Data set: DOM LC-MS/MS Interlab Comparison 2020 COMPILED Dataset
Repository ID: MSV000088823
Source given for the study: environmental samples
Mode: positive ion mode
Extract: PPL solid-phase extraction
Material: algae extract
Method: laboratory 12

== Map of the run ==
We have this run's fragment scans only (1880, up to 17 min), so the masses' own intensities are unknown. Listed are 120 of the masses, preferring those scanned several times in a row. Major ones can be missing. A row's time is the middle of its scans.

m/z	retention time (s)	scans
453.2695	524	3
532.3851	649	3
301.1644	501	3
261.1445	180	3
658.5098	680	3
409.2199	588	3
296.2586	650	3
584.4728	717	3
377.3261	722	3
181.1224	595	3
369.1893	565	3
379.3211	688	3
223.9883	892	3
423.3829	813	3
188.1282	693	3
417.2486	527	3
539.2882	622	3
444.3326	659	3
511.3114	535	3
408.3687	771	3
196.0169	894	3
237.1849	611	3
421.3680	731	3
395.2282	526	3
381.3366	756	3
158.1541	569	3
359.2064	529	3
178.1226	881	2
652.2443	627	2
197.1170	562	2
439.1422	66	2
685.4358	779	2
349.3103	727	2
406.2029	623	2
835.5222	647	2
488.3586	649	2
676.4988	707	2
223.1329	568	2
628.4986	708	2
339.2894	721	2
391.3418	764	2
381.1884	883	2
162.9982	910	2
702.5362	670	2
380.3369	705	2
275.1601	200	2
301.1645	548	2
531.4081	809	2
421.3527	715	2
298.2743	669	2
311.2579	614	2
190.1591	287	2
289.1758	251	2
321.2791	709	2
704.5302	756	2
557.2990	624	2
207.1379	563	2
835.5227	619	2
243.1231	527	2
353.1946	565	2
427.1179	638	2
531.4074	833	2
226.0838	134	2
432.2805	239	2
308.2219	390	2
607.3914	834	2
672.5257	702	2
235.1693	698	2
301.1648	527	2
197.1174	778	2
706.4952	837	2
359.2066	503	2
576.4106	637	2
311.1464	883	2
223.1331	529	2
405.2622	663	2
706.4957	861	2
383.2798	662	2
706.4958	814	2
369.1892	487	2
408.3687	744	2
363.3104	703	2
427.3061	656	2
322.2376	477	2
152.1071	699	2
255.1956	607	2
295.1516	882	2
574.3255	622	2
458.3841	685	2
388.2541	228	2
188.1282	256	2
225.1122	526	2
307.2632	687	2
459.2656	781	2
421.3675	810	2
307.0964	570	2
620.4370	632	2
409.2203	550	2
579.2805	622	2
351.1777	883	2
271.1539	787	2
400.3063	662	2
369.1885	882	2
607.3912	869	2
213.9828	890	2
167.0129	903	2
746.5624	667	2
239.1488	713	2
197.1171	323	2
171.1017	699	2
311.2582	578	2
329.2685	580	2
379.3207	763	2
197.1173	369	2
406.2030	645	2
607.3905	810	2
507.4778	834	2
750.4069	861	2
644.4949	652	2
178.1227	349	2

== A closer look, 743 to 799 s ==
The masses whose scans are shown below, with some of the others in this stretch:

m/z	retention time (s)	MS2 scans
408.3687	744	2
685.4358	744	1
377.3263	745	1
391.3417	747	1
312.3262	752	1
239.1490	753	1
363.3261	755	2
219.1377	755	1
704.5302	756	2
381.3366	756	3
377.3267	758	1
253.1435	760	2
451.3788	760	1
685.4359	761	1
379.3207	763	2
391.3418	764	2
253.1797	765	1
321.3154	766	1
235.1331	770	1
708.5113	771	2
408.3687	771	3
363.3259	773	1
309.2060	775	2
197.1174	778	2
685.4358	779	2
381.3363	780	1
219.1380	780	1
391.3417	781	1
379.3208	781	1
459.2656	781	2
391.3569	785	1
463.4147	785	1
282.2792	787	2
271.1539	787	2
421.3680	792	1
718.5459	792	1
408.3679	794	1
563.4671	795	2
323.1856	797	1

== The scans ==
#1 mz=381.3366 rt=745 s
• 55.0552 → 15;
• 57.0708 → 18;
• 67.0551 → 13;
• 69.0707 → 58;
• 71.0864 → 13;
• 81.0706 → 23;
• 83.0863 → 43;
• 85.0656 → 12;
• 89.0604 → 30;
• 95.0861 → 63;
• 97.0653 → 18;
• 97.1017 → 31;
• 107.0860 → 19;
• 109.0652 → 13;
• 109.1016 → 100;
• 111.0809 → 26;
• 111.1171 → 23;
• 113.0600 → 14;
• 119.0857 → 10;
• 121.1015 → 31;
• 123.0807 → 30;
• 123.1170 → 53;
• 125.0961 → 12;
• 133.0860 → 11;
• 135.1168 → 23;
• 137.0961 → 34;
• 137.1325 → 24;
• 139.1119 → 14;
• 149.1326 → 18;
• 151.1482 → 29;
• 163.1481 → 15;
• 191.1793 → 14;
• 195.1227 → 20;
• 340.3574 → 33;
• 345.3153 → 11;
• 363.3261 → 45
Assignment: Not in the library, but it fragments like FA 22:1 offset by +42.0106 = +C2H2O. 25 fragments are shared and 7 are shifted. Likely C24H44O3, observed as [M+H]+. Treat the relationship as a lead only.
Annotated peaks:
363.3261 = C24H43O2+ (H2O lost)
345.3153 = C24H41O+ (2 H2O lost)
191.1793 = C14H23+
163.1481 = C12H19+
151.1482 = C11H19+
149.1326 = C11H17+
139.1119 = C9H15O+
137.1325 = C10H17+
113.0600 = C6H9O2+
111.1171 = C8H15+
111.0809 = C7H11O+
109.1016 = C8H13+
109.0652 = C7H9O+
107.0860 = C8H11+
97.1017 = C7H13+
97.0653 = C6H9O+
95.0861 = C7H11+
85.0656 = C5H9O+
83.0863 = C6H11+
81.0706 = C6H9+
71.0864 = C5H11+
69.0707 = C5H9+
67.0551 = C5H7+
57.0708 = C4H9+
55.0552 = C4H7+

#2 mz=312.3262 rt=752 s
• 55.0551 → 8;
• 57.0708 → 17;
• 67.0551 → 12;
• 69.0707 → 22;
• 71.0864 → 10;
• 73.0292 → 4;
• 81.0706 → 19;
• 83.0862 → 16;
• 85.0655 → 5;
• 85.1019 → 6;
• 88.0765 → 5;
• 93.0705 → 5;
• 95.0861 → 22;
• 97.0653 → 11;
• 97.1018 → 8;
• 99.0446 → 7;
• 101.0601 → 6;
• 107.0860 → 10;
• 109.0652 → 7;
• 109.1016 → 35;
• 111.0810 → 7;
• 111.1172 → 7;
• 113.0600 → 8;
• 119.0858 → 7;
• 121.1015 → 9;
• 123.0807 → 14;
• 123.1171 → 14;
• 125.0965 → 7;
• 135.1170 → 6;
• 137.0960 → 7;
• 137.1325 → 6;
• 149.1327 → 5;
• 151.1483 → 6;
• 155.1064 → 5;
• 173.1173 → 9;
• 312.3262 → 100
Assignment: Best ion formula, uncertain: C20H42NO+. (p = 0.52).
Annotated peaks:
312.3262 = C20H42NO+ (precursor)
151.1483 = C11H19+
149.1327 = C11H17+
137.1325 = C10H17+
111.1172 = C8H15+
111.0810 = C7H11O+
109.1016 = C8H13+
107.0860 = C8H11+
97.1018 = C7H13+
97.0653 = C6H9O+
95.0861 = C7H11+
93.0705 = C7H9+
88.0765 = C4H10NO+
85.1019 = C6H13+
85.0655 = C5H9O+
83.0862 = C6H11+
81.0706 = C6H9+
71.0864 = C5H11+
69.0707 = C5H9+
67.0551 = C5H7+
57.0708 = C4H9+
55.0551 = C4H7+

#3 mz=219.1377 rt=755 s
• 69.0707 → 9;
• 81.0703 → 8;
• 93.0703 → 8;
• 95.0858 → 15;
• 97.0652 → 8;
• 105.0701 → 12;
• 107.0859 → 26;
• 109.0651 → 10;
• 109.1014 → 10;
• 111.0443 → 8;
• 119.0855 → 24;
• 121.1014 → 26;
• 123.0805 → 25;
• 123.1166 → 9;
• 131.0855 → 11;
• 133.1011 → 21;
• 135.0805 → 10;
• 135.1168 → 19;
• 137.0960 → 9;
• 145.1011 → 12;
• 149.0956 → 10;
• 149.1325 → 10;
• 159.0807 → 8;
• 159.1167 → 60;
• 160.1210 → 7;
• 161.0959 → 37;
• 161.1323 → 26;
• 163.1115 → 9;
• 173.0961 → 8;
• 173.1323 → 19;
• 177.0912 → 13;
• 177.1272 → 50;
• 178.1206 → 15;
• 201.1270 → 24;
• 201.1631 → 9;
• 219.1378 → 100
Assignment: Composition C14H19O2+; not identified further. (p = 1.00).
Annotated peaks:
219.1378 = C14H19O2+ (precursor)
201.1270 = C14H17O+ (H2O lost)
177.1272 = C12H17O+ (C2H2O lost)
177.0912 = C11H13O2+ (C3H6 lost)
173.1323 = C13H17+ (CH2O2 lost)
173.0961 = C12H13O+ (C2H6O lost)
163.1115 = C11H15O+ (C3H4O lost)
161.1323 = C12H17+ (C2H2O2 lost)
161.0959 = C11H13O+ (C3H6O lost)
159.1167 = C12H15+ (C2H4O2 lost)
159.0807 = C11H11O+ (C3H8O lost)
149.1325 = C11H17+ (C3H2O2 lost)
145.1011 = C11H13+ (C3H6O2 lost)
135.0805 = C9H11O+ (C5H8O lost)
131.0855 = C10H11+ (C4H8O2 lost)
119.0855 = C9H11+
111.0443 = C6H7O2+
109.1014 = C8H13+
109.0651 = C7H9O+
107.0859 = C8H11+
105.0701 = C8H9+
97.0652 = C6H9O+
95.0858 = C7H11+
93.0703 = C7H9+
81.0703 = C6H9+
69.0707 = C5H9+

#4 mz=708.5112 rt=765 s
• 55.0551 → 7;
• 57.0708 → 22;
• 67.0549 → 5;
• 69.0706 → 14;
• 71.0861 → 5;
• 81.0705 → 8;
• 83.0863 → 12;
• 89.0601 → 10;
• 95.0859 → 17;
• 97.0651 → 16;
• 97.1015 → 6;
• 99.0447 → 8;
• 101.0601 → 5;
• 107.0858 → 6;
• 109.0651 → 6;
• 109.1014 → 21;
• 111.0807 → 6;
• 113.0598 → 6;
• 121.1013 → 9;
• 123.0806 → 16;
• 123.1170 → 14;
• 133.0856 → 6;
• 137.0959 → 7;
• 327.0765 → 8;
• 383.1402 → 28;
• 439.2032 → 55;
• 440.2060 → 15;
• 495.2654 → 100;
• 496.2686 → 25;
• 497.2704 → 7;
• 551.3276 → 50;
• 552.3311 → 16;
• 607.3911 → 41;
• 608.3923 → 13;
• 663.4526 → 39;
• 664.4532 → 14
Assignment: Neutral losses: C2H7N to 663.4526. By mass alone: 109.1014 C8H13+, 107.0858 C8H11+, 99.0447 C5H7O2+, 97.1015 C7H13+, 95.0859 C7H11+, 89.0601 C4H9O2+, 83.0863 C6H11+, 81.0705 C6H9+, 69.0706 C5H9+, 57.0708 C4H9+, 55.0551 C4H7+.

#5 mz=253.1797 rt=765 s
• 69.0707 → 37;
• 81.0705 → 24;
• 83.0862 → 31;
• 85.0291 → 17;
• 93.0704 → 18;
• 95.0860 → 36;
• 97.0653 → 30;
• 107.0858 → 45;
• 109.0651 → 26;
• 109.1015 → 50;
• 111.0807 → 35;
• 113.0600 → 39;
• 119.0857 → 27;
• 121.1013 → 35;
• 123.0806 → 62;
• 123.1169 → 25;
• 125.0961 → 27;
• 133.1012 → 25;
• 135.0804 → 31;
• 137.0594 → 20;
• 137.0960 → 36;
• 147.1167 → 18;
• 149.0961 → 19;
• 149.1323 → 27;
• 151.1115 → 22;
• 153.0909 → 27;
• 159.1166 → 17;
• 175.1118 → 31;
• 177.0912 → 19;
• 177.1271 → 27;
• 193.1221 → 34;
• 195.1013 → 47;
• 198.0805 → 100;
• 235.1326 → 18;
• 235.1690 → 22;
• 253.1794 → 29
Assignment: Composition C15H25O3+; not identified further. (p = 1.00).
Annotated peaks:
253.1794 = C15H25O3+ (precursor)
235.1690 = C15H23O2+ (H2O lost)
195.1013 = C11H15O3+ (C4H10 lost)
193.1221 = C12H17O2+ (C3H8O lost)
177.1271 = C12H17O+ (C3H8O2 lost)
175.1118 = C12H15O+
159.1166 = C12H15+
153.0909 = C9H13O2+
151.1115 = C10H15O+
149.1323 = C11H17+
149.0961 = C10H13O+
147.1167 = C11H15+
137.0594 = C8H9O2+
135.0804 = C9H11O+
119.0857 = C9H11+
113.0600 = C6H9O2+
111.0807 = C7H11O+
109.1015 = C8H13+
109.0651 = C7H9O+
107.0858 = C8H11+
97.0653 = C6H9O+
95.0860 = C7H11+
93.0704 = C7H9+
85.0291 = C4H5O2+
83.0862 = C6H11+
81.0705 = C6H9+
69.0707 = C5H9+

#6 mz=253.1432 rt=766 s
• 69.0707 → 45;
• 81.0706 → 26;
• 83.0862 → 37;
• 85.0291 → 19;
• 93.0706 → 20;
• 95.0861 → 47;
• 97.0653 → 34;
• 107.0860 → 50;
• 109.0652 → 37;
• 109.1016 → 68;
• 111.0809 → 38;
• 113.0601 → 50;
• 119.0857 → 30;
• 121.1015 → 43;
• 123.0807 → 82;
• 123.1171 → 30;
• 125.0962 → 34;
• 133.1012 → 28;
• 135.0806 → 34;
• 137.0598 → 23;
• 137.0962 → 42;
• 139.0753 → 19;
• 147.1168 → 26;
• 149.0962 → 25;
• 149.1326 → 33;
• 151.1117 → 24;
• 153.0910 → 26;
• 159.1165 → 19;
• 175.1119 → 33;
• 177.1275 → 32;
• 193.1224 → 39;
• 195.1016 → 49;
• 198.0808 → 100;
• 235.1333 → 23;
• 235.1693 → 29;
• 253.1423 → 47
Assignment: Composition C14H21O4+; not identified further. (p = 0.99).
Annotated peaks:
253.1423 = C14H21O4+ (precursor)
235.1333 = C14H19O3+ (H2O lost)
195.1016 = C11H15O3+ (C3H6O lost)
193.1224 = C12H17O2+ (C2H4O2 lost)
177.1275 = C12H17O+ (C2H4O3 lost)
175.1119 = C12H15O+ (C2H6O3 lost)
159.1165 = C12H15+ (C2H6O4 lost)
153.0910 = C9H13O2+
151.1117 = C10H15O+
149.1326 = C11H17+
149.0962 = C10H13O+
147.1168 = C11H15+
139.0753 = C8H11O2+
137.0598 = C8H9O2+
135.0806 = C9H11O+
119.0857 = C9H11+
113.0601 = C6H9O2+
111.0809 = C7H11O+
109.1016 = C8H13+
109.0652 = C7H9O+
107.0860 = C8H11+
97.0653 = C6H9O+
95.0861 = C7H11+
93.0706 = C7H9+
85.0291 = C4H5O2+
83.0862 = C6H11+
81.0706 = C6H9+
69.0707 = C5H9+

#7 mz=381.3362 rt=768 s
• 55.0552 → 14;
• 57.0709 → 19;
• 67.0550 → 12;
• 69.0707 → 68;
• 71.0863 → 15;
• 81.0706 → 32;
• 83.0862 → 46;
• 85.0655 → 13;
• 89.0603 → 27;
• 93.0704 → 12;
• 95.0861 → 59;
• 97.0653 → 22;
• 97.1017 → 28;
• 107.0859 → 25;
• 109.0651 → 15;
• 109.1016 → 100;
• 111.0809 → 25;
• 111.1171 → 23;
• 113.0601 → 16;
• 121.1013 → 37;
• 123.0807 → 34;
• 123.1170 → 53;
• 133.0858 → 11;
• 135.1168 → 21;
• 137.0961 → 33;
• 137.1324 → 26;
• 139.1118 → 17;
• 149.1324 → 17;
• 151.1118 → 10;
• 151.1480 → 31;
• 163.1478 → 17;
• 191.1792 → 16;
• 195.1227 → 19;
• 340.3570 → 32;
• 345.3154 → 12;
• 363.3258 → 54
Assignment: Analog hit: FA 22:1 | [M+H]+ | delta +42.0106 | +C2H2O. (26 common, 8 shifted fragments) Likely C24H44O3, observed as [M+H]+. The link is tentative.
Annotated peaks:
363.3258 = C24H43O2+ (H2O lost)
345.3154 = C24H41O+ (2 H2O lost)
191.1792 = C14H23+
163.1478 = C12H19+
151.1480 = C11H19+
151.1118 = C10H15O+
149.1324 = C11H17+
139.1118 = C9H15O+
137.1324 = C10H17+
113.0601 = C6H9O2+
111.1171 = C8H15+
111.0809 = C7H11O+
109.1016 = C8H13+
109.0651 = C7H9O+
107.0859 = C8H11+
97.1017 = C7H13+
97.0653 = C6H9O+
95.0861 = C7H11+
93.0704 = C7H9+
85.0655 = C5H9O+
83.0862 = C6H11+
81.0706 = C6H9+
71.0863 = C5H11+
69.0707 = C5H9+
67.0550 = C5H7+
57.0709 = C4H9+
55.0552 = C4H7+

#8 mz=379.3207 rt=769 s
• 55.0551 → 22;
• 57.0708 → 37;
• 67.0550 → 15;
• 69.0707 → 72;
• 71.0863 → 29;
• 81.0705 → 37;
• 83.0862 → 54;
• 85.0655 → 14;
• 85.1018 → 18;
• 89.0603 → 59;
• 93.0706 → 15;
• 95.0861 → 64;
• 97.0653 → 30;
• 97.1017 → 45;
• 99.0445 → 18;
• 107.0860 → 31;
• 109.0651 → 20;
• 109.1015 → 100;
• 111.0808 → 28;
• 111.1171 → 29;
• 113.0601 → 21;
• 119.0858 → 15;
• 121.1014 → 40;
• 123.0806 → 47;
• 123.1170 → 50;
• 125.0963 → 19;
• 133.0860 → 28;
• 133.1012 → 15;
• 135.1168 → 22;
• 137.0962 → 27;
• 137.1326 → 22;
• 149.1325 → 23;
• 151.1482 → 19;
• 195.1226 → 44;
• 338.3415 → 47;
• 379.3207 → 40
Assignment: Best ion formula, uncertain: C24H43O3+. (p = 0.76).
Annotated peaks:
379.3207 = C24H43O3+ (precursor)
151.1482 = C11H19+
149.1325 = C11H17+
137.1326 = C10H17+
119.0858 = C9H11+
113.0601 = C6H9O2+
111.1171 = C8H15+
111.0808 = C7H11O+
109.1015 = C8H13+
109.0651 = C7H9O+
107.0860 = C8H11+
99.0445 = C5H7O2+
97.1017 = C7H13+
97.0653 = C6H9O+
95.0861 = C7H11+
93.0706 = C7H9+
85.1018 = C6H13+
85.0655 = C5H9O+
83.0862 = C6H11+
81.0705 = C6H9+
71.0863 = C5H11+
69.0707 = C5H9+
67.0550 = C5H7+
57.0708 = C4H9+
55.0551 = C4H7+

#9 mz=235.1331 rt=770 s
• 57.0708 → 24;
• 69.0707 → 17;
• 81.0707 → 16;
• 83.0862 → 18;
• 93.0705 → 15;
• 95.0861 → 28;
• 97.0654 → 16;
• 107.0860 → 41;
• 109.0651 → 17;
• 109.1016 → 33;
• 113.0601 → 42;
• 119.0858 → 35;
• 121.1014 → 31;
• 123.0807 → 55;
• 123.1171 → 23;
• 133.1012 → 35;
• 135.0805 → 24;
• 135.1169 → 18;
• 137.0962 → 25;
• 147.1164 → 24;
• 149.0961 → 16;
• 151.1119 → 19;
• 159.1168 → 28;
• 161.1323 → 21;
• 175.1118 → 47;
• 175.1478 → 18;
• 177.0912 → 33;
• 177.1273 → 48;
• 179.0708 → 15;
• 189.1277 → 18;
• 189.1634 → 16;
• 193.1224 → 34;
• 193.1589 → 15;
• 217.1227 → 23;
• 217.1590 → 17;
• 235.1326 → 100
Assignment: Composition C14H19O3+; not identified further. (p = 1.00).
Annotated peaks:
235.1326 = C14H19O3+ (precursor)
217.1227 = C14H17O2+ (H2O lost)
193.1224 = C12H17O2+ (C2H2O lost)
189.1277 = C13H17O+ (CH2O2 lost)
179.0708 = C10H11O3+ (C4H8 lost)
177.1273 = C12H17O+ (C2H2O2 lost)
177.0912 = C11H13O2+ (C3H6O lost)
175.1118 = C12H15O+ (C2H4O2 lost)
161.1323 = C12H17+ (C2H2O3 lost)
159.1168 = C12H15+ (C2H4O3 lost)
151.1119 = C10H15O+ (C4H4O2 lost)
149.0961 = C10H13O+ (C4H6O2 lost)
147.1164 = C11H15+ (C3H4O3 lost)
135.0805 = C9H11O+
119.0858 = C9H11+
113.0601 = C6H9O2+
109.1016 = C8H13+
109.0651 = C7H9O+
107.0860 = C8H11+
97.0654 = C6H9O+
95.0861 = C7H11+
93.0705 = C7H9+
83.0862 = C6H11+
81.0707 = C6H9+
69.0707 = C5H9+
57.0708 = C4H9+

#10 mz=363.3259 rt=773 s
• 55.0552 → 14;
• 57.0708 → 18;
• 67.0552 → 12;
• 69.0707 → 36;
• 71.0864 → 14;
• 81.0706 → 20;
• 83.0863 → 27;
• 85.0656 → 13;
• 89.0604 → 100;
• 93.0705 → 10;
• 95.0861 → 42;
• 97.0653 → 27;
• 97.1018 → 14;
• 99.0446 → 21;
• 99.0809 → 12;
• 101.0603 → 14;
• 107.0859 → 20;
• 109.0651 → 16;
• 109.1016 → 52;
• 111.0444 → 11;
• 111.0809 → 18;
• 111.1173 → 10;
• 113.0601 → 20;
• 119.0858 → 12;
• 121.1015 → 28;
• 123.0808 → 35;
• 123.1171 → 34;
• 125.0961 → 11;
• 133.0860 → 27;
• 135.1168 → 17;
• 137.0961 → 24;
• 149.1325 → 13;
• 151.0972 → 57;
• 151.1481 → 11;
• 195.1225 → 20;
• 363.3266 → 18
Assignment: By mass alone: 151.1481 C11H19+, 149.1325 C11H17+, 119.0858 C9H11+, 111.1173 C8H15+, 109.1016 C8H13+, 107.0859 C8H11+, 97.1018 C7H13+, 95.0861 C7H11+, 93.0705 C7H9+, 89.0604 C4H9O2+, 85.0656 C5H9O+, 83.0863 C6H11+, 81.0706 C6H9+, 71.0864 C5H11+, 69.0707 C5H9+, 67.0552 C5H7+, 57.0708 C4H9+, 55.0552 C4H7+. Often a marker: 89.0604 (polyethylene glycol unit); isomers are possible.

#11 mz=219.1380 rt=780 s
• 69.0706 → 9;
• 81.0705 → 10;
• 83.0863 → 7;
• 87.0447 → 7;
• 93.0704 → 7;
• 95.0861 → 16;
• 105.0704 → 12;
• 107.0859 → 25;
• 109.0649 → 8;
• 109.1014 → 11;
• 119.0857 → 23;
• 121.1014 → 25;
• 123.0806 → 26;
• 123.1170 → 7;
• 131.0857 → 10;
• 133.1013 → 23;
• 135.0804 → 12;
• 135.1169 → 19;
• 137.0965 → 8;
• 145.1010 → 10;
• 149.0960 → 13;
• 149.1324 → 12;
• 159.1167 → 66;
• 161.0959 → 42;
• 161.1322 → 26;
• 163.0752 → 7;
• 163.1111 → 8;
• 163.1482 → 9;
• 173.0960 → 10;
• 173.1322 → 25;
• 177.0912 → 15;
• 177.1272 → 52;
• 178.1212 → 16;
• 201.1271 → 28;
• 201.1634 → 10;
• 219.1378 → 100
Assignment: Composition C14H19O2+; not identified further. (p = 1.00).
Annotated peaks:
219.1378 = C14H19O2+ (precursor)
201.1271 = C14H17O+ (H2O lost)
177.1272 = C12H17O+ (C2H2O lost)
177.0912 = C11H13O2+ (C3H6 lost)
173.1322 = C13H17+ (CH2O2 lost)
173.0960 = C12H13O+ (C2H6O lost)
163.1482 = C12H19+ (C2O2 lost)
163.0752 = C10H11O2+ (C4H8 lost)
161.1322 = C12H17+ (C2H2O2 lost)
161.0959 = C11H13O+ (C3H6O lost)
159.1167 = C12H15+ (C2H4O2 lost)
149.1324 = C11H17+ (C3H2O2 lost)
149.0960 = C10H13O+ (C4H6O lost)
145.1010 = C11H13+ (C3H6O2 lost)
135.0804 = C9H11O+ (C5H8O lost)
131.0857 = C10H11+ (C4H8O2 lost)
119.0857 = C9H11+
109.1014 = C8H13+
109.0649 = C7H9O+
107.0859 = C8H11+
105.0704 = C8H9+
95.0861 = C7H11+
93.0704 = C7H9+
87.0447 = C4H7O2+
83.0863 = C6H11+
81.0705 = C6H9+
69.0706 = C5H9+

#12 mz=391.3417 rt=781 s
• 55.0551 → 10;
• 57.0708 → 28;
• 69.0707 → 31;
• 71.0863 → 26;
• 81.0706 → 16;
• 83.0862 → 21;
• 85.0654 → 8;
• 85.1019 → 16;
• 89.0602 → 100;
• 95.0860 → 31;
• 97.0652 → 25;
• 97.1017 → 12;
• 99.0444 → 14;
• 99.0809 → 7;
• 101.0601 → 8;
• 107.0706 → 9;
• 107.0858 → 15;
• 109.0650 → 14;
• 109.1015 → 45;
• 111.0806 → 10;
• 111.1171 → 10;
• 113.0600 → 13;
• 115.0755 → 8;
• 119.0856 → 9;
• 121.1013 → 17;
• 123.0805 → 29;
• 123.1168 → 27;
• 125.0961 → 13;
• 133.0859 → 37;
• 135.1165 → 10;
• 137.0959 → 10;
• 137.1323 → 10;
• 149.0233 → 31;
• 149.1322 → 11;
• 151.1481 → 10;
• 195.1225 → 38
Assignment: Ion C22H47O5+, likely [M+H]+ of C22H46O5; structure open. (p = 0.96).
Annotated peaks:
195.1225 = C8H19O5+
151.1481 = C11H19+
149.1322 = C11H17+
137.1323 = C10H17+
119.0856 = C9H11+
115.0755 = C6H11O2+
113.0600 = C6H9O2+
111.1171 = C8H15+
111.0806 = C7H11O+
109.1015 = C8H13+
109.0650 = C7H9O+
107.0858 = C8H11+
107.0706 = C4H11O3+
101.0601 = C5H9O2+
99.0809 = C6H11O+
99.0444 = C5H7O2+
97.1017 = C7H13+
97.0652 = C6H9O+
95.0860 = C7H11+
85.1019 = C6H13+
85.0654 = C5H9O+
83.0862 = C6H11+
81.0706 = C6H9+
71.0863 = C5H11+
69.0707 = C5H9+
57.0708 = C4H9+
55.0551 = C4H7+
Ranked candidates for C22H46O5 [M+H]+:
2-[2-[2-(2-tetradecoxyethoxy)ethoxy]ethoxy]ethanol, CCCCCCCCCCCCCCOCCOCCOCCOCCO, p=0.27
other, p=0.73

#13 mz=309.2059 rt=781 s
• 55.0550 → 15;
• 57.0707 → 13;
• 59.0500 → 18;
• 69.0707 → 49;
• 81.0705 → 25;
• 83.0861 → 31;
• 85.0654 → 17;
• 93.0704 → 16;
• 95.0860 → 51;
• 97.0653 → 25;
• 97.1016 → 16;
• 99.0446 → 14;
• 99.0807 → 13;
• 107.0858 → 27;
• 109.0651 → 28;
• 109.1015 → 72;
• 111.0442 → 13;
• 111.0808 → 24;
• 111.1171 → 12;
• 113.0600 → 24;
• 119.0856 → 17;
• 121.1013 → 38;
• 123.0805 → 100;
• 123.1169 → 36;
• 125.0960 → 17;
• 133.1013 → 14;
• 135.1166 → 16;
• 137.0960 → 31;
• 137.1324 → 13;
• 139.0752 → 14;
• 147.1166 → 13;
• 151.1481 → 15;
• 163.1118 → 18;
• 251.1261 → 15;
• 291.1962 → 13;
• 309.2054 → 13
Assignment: Composition C18H29O4+; not identified further. (p = 0.99).
Annotated peaks:
309.2054 = C18H29O4+ (precursor)
291.1962 = C18H27O3+ (H2O lost)
163.1118 = C11H15O+
151.1481 = C11H19+
147.1166 = C11H15+
139.0752 = C8H11O2+
137.1324 = C10H17+
119.0856 = C9H11+
113.0600 = C6H9O2+
111.1171 = C8H15+
111.0808 = C7H11O+
111.0442 = C6H7O2+
109.1015 = C8H13+
109.0651 = C7H9O+
107.0858 = C8H11+
99.0807 = C6H11O+
99.0446 = C5H7O2+
97.1016 = C7H13+
97.0653 = C6H9O+
95.0860 = C7H11+
93.0704 = C7H9+
85.0654 = C5H9O+
83.0861 = C6H11+
81.0705 = C6H9+
69.0707 = C5H9+
59.0500 = C3H7O+
57.0707 = C4H9+
55.0550 = C4H7+

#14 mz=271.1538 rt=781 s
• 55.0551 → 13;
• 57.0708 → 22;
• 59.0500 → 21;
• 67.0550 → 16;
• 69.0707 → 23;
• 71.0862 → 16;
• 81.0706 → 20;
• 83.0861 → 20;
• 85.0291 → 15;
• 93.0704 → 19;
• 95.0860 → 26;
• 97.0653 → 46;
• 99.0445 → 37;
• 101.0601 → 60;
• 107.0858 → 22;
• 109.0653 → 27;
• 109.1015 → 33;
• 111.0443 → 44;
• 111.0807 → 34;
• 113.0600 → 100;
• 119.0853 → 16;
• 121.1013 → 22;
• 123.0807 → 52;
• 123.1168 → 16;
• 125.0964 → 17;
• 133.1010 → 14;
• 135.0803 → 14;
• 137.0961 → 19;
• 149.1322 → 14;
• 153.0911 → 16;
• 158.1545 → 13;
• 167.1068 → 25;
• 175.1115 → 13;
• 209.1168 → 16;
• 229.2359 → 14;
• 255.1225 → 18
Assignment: Ion C14H23O5+, likely [M+H]+ of C14H22O5; structure open. (p = 0.97).
Annotated peaks:
255.1225 = C13H19O5+ (CH4 lost)
209.1168 = C12H17O3+ (C2H6O2 lost)
175.1115 = C12H15O+
167.1068 = C10H15O2+
153.0911 = C9H13O2+
149.1322 = C11H17+
135.0803 = C9H11O+
119.0853 = C9H11+
113.0600 = C6H9O2+
111.0807 = C7H11O+
111.0443 = C6H7O2+
109.1015 = C8H13+
109.0653 = C7H9O+
107.0858 = C8H11+
101.0601 = C5H9O2+
99.0445 = C5H7O2+
97.0653 = C6H9O+
95.0860 = C7H11+
93.0704 = C7H9+
85.0291 = C4H5O2+
83.0861 = C6H11+
81.0706 = C6H9+
71.0862 = C5H11+
69.0707 = C5H9+
67.0550 = C5H7+
59.0500 = C3H7O+
57.0708 = C4H9+
55.0551 = C4H7+

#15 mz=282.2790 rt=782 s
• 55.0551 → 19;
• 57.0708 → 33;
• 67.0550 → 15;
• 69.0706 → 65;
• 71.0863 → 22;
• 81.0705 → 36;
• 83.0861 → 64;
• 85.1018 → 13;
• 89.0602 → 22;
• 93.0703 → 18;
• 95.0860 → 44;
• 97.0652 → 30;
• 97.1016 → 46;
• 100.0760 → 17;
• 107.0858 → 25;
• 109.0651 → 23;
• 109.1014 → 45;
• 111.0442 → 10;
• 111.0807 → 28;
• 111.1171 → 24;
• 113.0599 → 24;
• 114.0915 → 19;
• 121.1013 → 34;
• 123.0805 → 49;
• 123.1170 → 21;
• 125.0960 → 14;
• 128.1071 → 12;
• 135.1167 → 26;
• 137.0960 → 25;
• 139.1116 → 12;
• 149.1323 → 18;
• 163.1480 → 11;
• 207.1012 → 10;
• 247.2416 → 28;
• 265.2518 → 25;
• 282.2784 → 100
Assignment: Composition C18H36NO+; not identified further. (p = 0.96). Likely class: Fatty Acyls. Possibly formed in the source.
Annotated peaks:
282.2784 = C18H36NO+ (precursor)
247.2416 = C18H31+ (H2O + NH3 lost)
149.1323 = C11H17+
139.1116 = C9H15O+
128.1071 = C7H14NO+
114.0915 = C6H12NO+
111.1171 = C8H15+
111.0807 = C7H11O+
109.1014 = C8H13+
109.0651 = C7H9O+
107.0858 = C8H11+
100.0760 = C5H10NO+
97.1016 = C7H13+
97.0652 = C6H9O+
95.0860 = C7H11+
93.0703 = C7H9+
85.1018 = C6H13+
83.0861 = C6H11+
81.0705 = C6H9+
71.0863 = C5H11+
69.0706 = C5H9+
67.0550 = C5H7+
57.0708 = C4H9+
55.0551 = C4H7+

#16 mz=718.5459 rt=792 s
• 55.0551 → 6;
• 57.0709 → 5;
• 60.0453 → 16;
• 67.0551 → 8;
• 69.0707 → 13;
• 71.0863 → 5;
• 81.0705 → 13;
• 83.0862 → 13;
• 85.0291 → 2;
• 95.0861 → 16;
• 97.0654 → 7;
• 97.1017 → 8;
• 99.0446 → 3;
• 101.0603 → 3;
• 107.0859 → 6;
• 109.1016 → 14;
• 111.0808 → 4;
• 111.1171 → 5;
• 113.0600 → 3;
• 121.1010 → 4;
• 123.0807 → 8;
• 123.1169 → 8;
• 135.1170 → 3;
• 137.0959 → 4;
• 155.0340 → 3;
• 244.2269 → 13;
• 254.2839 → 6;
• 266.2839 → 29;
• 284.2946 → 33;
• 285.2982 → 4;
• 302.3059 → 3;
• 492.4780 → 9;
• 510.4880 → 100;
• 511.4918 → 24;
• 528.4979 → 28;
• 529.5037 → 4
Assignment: Ion C39H76NO10+, likely [M+H]+ of C39H75NO10; structure open. (p = 0.90). Likely class: Sphingolipids.
Annotated peaks:
528.4979 = C32H66NO4+
510.4880 = C32H64NO3+
492.4780 = C32H62NO2+
284.2946 = C18H38NO+
266.2839 = C18H36N+
254.2839 = C17H36N+
244.2269 = C14H30NO2+
111.1171 = C8H15+
109.1016 = C8H13+
107.0859 = C8H11+
97.1017 = C7H13+
97.0654 = C6H9O+
95.0861 = C7H11+
83.0862 = C6H11+
81.0705 = C6H9+
71.0863 = C5H11+
69.0707 = C5H9+
67.0551 = C5H7+
60.0453 = C2H6NO+
57.0709 = C4H9+
55.0551 = C4H7+
Ranked candidates for C39H75NO10 [M+H]+:
CCCCCCCCCCCCCCCC(O)C(COC1OC(C(=O)OC)C(O)C(O)C1O)NC(=O)C(O)CCCCCCCCCCCC, p=0.16
other, p=0.84

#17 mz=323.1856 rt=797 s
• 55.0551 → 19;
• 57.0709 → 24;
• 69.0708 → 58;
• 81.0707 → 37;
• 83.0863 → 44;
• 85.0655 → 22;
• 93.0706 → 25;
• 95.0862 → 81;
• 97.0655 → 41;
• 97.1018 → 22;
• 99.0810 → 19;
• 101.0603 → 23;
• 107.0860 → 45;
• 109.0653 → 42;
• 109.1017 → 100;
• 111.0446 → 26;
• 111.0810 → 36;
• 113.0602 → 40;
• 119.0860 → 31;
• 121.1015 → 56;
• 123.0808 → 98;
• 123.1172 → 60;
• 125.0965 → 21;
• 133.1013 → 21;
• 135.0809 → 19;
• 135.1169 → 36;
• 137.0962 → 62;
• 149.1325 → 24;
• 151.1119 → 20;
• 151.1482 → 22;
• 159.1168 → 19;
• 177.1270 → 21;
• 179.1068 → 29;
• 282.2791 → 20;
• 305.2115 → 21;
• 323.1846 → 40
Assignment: Best ion formula, uncertain: C18H27O5+. Another ion of the same compound would help confirm this. (p = 0.61).
Annotated peaks:
323.1846 = C18H27O5+ (precursor)
179.1068 = C11H15O2+
177.1270 = C12H17O+
159.1168 = C12H15+
151.1482 = C11H19+
151.1119 = C10H15O+
149.1325 = C11H17+
135.0809 = C9H11O+
119.0860 = C9H11+
113.0602 = C6H9O2+
111.0810 = C7H11O+
111.0446 = C6H7O2+
109.1017 = C8H13+
109.0653 = C7H9O+
107.0860 = C8H11+
101.0603 = C5H9O2+
99.0810 = C6H11O+
97.1018 = C7H13+
97.0655 = C6H9O+
95.0862 = C7H11+
93.0706 = C7H9+
85.0655 = C5H9O+
83.0863 = C6H11+
81.0707 = C6H9+
69.0708 = C5H9+
57.0709 = C4H9+
55.0551 = C4H7+

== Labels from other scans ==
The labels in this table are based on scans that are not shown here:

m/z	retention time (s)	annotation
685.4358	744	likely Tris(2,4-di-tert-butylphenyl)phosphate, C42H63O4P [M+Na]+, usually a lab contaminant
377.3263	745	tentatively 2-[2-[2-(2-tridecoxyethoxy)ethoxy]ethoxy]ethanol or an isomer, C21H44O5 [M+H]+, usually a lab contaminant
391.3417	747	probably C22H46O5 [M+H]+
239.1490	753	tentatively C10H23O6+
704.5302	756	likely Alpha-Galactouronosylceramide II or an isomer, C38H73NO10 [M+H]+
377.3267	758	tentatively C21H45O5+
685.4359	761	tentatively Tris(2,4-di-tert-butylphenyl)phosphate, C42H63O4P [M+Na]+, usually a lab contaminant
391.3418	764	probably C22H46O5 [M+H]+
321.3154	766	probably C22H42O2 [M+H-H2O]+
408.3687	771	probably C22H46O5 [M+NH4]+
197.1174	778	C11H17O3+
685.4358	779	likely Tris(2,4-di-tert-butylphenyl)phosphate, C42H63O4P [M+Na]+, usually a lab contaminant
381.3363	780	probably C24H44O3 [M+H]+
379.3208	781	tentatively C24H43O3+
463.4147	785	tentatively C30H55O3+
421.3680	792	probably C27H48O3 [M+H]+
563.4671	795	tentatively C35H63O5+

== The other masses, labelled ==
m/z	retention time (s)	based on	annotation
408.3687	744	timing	probably [M+NH4]+ of the molecule that gives 391.3417 (C22H46O5)
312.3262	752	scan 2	tentatively C20H42NO+
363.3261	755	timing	probably [M+H-H2O]+ of the molecule that gives 381.3366 (C24H44O3)
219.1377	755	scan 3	C14H19O2+
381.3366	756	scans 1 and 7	probably C24H44O3 [M+H]+
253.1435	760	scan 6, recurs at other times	C14H21O4+ (perhaps background, or a peak's tail)
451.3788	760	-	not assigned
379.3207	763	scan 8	tentatively C24H43O3+
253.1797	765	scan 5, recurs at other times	C15H25O3+ (perhaps background, or a peak's tail)
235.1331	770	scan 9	C14H19O3+
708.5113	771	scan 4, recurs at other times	not assigned (perhaps background, or a peak's tail)
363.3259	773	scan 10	not assigned
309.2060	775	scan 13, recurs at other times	C18H29O4+ (perhaps background, or a peak's tail)
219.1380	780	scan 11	C14H19O2+
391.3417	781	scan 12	probably C22H46O5 [M+H]+
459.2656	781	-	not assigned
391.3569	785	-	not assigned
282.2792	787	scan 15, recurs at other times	C18H36NO+ (perhaps background, or a peak's tail)
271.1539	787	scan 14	probably C14H22O5 [M+H]+
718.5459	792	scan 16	probably C39H75NO10 [M+H]+
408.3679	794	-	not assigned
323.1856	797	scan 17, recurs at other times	tentatively C18H27O5+ (perhaps background, or a peak's tail)

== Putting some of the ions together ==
- At 747 s, 2 masses probably come from one molecule, C22H46O5: 391.3417 [M+H]+ and 408.3687 [M+NH4]+.
- At 756 s, 2 masses probably come from one molecule, C24H44O3: 381.3366 [M+H]+ and 363.3261 [M+H-H2O]+.